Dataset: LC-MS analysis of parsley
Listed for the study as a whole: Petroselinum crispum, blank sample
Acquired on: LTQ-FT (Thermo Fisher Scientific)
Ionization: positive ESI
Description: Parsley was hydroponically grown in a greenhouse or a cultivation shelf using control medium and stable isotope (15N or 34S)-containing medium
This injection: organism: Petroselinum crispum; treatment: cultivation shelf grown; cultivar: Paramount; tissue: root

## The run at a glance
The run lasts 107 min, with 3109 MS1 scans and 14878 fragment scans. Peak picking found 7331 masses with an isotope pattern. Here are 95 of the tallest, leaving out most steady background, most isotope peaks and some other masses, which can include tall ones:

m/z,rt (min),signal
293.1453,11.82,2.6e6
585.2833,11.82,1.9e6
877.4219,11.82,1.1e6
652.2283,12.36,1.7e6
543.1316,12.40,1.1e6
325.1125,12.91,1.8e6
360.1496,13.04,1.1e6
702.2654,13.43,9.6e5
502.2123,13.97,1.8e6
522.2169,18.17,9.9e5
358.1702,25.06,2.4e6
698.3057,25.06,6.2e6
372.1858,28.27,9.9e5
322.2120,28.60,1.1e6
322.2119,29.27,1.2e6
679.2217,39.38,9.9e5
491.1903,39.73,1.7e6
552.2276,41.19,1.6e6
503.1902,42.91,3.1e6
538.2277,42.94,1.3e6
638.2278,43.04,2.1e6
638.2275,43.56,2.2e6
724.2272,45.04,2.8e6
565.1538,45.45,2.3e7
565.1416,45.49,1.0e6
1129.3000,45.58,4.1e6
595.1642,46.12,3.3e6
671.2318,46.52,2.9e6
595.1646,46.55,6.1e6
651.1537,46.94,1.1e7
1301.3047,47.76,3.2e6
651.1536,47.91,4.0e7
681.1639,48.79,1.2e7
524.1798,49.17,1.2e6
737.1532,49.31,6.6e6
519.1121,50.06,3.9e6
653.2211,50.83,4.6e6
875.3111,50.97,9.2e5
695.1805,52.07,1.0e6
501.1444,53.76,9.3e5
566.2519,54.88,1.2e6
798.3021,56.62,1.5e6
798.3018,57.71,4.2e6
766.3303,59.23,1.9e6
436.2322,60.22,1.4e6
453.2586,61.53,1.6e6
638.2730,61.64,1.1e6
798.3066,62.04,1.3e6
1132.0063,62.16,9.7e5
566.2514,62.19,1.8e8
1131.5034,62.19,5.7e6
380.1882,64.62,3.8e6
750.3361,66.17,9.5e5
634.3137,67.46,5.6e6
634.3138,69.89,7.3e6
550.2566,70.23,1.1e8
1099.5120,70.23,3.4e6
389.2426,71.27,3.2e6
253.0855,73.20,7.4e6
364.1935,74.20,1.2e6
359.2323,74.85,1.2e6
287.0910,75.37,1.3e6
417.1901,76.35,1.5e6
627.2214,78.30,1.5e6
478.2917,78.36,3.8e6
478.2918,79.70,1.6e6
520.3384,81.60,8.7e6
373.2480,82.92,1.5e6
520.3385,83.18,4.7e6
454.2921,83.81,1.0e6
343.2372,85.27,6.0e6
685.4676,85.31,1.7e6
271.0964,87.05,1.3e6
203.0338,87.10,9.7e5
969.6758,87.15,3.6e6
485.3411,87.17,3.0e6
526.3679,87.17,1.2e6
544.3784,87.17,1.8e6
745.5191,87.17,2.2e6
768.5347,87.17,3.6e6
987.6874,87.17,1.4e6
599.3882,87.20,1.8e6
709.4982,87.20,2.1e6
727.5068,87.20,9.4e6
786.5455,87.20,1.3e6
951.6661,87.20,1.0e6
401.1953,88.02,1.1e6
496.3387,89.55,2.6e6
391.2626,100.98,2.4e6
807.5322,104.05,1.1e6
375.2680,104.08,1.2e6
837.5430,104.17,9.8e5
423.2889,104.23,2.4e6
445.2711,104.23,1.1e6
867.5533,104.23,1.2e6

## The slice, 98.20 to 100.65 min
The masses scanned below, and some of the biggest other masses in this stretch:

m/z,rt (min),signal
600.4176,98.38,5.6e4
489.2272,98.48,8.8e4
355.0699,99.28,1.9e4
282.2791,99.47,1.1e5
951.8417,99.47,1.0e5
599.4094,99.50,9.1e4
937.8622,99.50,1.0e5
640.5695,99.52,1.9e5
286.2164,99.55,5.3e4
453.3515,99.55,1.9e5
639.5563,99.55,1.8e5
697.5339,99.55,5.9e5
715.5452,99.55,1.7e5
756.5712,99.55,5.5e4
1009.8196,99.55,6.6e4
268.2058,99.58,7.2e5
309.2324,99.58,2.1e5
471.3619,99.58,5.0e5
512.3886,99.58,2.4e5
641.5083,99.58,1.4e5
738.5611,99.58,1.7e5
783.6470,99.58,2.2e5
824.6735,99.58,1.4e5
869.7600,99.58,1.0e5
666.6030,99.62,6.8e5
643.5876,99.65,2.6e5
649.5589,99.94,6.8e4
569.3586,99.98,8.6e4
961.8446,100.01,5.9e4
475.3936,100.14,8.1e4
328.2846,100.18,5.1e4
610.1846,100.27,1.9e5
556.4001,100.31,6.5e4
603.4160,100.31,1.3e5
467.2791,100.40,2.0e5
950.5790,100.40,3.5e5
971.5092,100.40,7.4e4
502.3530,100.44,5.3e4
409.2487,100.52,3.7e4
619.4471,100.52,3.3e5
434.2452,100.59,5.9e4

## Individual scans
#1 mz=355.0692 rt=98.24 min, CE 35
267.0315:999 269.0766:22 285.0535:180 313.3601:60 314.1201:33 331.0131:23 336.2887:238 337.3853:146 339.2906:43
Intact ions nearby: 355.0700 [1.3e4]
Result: Likely siloxane background ion. A better scan would help confirm this. (p = 0.93)

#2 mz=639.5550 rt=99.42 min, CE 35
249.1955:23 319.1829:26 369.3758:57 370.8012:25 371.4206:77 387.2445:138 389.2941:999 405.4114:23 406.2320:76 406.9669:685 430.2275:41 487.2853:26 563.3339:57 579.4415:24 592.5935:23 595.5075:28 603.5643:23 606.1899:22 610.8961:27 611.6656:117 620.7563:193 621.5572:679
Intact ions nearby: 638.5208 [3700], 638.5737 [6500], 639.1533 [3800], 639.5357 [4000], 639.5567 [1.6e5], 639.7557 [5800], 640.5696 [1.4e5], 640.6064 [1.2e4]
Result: Tentative composition C39H75O6+. A better scan would help confirm this. Much of the strong signal is not assigned to this ion.

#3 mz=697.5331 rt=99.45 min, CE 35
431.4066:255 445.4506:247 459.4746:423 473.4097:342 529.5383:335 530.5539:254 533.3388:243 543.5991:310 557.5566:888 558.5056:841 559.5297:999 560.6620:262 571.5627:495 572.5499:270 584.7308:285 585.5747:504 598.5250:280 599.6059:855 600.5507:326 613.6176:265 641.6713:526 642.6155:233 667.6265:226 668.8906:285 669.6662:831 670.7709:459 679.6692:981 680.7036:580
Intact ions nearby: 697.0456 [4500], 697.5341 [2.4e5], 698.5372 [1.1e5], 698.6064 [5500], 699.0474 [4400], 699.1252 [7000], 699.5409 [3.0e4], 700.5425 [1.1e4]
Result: Likely inorganic or metal-containing ion. (p = 0.65)

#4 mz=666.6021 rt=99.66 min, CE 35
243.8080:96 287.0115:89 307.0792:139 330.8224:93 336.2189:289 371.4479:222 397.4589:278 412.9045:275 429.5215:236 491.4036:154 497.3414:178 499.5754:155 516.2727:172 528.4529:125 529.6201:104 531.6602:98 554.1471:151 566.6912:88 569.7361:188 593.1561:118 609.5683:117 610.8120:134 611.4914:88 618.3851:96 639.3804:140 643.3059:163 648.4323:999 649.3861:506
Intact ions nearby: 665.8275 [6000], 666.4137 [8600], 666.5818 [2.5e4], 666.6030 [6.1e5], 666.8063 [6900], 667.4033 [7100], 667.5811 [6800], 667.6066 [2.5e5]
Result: Tentative composition C41H80NO5+. A better scan would help confirm this. Much of the strong signal is not assigned to this ion.

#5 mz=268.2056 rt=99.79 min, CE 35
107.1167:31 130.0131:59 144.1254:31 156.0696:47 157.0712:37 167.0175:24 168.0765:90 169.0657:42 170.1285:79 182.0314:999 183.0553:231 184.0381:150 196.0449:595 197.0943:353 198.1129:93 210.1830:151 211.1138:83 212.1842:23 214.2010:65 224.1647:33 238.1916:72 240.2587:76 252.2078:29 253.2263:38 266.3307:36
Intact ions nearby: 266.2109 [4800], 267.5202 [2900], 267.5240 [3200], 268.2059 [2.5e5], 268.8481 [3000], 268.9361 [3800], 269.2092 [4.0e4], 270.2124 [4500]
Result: Unknown.

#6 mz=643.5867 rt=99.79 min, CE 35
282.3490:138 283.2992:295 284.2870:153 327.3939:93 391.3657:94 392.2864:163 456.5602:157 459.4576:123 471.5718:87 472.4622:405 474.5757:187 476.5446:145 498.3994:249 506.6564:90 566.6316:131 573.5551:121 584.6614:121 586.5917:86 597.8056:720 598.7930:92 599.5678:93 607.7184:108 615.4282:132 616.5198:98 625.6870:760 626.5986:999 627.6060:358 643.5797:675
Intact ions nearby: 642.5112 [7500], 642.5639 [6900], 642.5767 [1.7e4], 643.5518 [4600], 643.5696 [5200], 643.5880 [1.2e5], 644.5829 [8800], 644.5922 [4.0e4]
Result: Likely inorganic or metal-containing ion. (p = 0.65)

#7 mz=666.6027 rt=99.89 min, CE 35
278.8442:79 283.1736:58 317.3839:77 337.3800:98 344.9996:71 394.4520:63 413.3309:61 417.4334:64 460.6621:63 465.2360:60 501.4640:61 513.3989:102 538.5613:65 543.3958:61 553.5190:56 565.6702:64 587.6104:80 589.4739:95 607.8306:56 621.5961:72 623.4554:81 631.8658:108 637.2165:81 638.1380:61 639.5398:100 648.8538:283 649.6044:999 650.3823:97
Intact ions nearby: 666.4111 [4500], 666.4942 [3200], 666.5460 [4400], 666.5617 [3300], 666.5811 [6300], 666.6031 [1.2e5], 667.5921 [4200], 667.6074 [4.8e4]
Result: Tentative composition C41H80NO5+. A better scan would help confirm this.

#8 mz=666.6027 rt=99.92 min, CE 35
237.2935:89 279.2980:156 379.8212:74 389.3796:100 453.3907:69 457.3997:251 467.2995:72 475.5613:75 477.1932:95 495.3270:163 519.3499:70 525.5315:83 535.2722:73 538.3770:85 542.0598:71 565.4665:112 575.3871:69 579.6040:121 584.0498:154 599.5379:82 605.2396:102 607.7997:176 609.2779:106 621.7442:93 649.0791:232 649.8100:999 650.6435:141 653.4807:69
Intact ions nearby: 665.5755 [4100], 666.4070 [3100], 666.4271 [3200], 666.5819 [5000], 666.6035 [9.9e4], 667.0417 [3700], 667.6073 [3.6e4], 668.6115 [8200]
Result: Tentative composition C41H80NO5+. A better scan would help confirm this. Much of the strong signal is not assigned to this ion.

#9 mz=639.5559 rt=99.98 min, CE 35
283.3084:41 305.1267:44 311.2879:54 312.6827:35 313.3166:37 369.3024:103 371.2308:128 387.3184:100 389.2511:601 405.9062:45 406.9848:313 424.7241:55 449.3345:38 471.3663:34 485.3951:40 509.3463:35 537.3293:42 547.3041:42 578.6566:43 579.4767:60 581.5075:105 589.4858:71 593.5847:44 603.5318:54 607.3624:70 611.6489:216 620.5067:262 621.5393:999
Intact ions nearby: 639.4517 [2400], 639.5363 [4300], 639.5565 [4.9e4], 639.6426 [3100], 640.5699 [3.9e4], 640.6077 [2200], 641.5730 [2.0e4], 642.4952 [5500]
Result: Tentative composition C39H75O6+. Much of the strong signal is not assigned to this ion.

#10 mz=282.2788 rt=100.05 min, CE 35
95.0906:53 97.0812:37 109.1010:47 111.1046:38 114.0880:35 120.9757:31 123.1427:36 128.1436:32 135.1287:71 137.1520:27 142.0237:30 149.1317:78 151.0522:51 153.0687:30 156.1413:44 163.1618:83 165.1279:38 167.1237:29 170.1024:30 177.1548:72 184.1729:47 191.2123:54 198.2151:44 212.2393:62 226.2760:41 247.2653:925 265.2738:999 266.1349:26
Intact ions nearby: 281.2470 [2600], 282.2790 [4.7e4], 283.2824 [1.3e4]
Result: Tentative composition C18H36NO+.

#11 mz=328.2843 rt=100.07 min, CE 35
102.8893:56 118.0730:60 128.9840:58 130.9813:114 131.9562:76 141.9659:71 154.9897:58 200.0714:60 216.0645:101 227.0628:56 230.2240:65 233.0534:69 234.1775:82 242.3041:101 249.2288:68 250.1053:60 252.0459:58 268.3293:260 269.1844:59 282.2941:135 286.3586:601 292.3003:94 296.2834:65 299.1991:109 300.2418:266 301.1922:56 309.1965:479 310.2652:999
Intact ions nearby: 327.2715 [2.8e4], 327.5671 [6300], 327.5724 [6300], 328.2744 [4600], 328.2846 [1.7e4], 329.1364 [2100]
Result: Tentative composition C19H38NO3+. Much of the strong signal is not assigned to this ion. The spectrum may be mixed.

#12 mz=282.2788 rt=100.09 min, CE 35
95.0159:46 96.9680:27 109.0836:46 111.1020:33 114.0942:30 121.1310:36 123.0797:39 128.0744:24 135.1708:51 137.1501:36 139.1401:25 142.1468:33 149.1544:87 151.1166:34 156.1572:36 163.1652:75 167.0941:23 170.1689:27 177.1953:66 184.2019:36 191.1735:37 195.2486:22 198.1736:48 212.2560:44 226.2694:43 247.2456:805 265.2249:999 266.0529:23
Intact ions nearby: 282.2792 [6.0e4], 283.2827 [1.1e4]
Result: Tentative composition C18H36NO+. Much of the strong signal is not assigned to this ion.

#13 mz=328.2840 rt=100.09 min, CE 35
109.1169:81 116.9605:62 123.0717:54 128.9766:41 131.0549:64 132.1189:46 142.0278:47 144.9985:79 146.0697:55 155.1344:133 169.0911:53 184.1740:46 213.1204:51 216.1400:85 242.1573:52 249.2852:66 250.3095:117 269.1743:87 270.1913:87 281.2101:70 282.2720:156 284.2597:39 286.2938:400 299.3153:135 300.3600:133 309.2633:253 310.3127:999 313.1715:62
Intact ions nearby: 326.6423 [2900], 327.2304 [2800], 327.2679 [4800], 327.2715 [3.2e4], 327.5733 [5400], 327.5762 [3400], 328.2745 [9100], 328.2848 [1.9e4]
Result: Composition C19H38NO3+; not identified further. A better scan would help confirm this. Much of the strong signal is not assigned to this ion.

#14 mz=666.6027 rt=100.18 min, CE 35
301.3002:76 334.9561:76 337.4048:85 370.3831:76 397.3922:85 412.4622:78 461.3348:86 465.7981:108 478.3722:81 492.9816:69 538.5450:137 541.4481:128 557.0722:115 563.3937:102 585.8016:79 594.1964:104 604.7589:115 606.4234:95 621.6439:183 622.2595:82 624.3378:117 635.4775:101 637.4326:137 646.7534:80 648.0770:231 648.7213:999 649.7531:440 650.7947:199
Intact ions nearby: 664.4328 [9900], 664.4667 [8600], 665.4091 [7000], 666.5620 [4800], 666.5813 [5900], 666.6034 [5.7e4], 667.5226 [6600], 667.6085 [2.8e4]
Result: Tentative composition C41H80NO5+. A better scan would help confirm this. Much of the strong signal is not assigned to this ion.

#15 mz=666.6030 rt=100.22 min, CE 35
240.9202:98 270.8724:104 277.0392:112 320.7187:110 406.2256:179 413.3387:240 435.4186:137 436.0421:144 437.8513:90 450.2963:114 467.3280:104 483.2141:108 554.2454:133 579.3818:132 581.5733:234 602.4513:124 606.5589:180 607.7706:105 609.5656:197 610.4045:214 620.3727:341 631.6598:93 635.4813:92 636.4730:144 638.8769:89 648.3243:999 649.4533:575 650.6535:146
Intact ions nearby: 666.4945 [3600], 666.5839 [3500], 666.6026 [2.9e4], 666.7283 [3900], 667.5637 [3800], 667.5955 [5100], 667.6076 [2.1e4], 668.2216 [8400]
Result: Tentative composition C41H80NO5+. A better scan would help confirm this. Much of the strong signal is not assigned to this ion.

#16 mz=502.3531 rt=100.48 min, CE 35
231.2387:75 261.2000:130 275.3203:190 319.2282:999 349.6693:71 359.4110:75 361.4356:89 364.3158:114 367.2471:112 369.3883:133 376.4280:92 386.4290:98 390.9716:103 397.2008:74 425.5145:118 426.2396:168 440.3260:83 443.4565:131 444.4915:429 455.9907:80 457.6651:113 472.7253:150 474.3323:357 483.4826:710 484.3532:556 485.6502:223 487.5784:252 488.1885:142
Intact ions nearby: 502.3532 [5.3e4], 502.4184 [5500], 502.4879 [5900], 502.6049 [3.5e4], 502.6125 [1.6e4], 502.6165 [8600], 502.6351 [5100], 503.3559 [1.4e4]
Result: Tentative composition C30H48NO5+. Much of the strong signal is not assigned to this ion. The spectrum may be mixed.

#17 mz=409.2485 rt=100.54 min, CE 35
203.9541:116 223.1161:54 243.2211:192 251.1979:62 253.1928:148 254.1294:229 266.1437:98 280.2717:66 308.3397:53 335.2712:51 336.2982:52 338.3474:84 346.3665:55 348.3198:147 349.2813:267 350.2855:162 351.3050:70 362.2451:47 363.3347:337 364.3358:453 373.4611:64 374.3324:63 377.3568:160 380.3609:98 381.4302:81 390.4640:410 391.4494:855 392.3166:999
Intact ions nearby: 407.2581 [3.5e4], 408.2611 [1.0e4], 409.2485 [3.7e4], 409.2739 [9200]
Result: Tentative composition C25H33N2O3+. Much of the strong signal is not assigned to this ion.

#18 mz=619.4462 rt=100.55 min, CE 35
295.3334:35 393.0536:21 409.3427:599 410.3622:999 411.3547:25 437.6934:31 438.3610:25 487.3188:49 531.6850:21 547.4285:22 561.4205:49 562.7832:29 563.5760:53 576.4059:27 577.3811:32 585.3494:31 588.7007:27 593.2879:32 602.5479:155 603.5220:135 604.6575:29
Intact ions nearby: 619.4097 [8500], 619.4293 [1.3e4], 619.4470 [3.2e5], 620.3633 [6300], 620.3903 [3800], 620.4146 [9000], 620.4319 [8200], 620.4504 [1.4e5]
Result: Formula candidates: C39H59N2O4+, score 0.14.

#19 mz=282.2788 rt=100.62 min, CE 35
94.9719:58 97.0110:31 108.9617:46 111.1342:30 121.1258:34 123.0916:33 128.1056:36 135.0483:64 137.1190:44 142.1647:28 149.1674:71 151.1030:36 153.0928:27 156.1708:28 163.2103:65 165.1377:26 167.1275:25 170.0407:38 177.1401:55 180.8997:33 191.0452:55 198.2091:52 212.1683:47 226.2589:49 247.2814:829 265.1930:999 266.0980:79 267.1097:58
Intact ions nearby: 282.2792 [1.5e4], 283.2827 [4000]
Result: Tentative composition C18H36NO+. Much of the strong signal is not assigned to this ion.

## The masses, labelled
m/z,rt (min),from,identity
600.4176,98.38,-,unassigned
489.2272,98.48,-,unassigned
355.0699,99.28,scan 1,probably a siloxane background ion
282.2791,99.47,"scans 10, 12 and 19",tentatively C18H36NO+
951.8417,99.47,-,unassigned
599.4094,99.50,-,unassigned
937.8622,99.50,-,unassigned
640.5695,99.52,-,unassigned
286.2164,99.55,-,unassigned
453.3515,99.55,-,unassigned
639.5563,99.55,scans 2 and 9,tentatively C39H75O6+ (the spectrum may be mixed)
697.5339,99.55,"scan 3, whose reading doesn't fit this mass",unassigned
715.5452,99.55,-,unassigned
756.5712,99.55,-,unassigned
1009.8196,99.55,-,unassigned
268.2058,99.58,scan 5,unassigned
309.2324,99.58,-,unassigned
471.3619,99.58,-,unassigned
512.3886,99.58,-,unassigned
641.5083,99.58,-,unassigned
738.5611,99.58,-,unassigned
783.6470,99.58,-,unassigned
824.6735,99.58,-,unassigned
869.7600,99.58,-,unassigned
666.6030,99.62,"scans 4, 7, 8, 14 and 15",tentatively C41H80NO5+ (the spectrum may be mixed)
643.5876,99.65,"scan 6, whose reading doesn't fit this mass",unassigned
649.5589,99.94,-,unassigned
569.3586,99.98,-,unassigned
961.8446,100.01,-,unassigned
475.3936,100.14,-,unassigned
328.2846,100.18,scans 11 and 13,tentatively C19H38NO3+ (the spectrum may be mixed)
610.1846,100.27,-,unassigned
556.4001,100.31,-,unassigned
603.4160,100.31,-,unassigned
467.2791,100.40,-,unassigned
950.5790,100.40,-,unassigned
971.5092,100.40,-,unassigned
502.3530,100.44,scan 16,tentatively C30H48NO5+ (the spectrum may be mixed)
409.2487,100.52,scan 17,tentatively C25H33N2O3+ (the spectrum may be mixed)
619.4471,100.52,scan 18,unassigned
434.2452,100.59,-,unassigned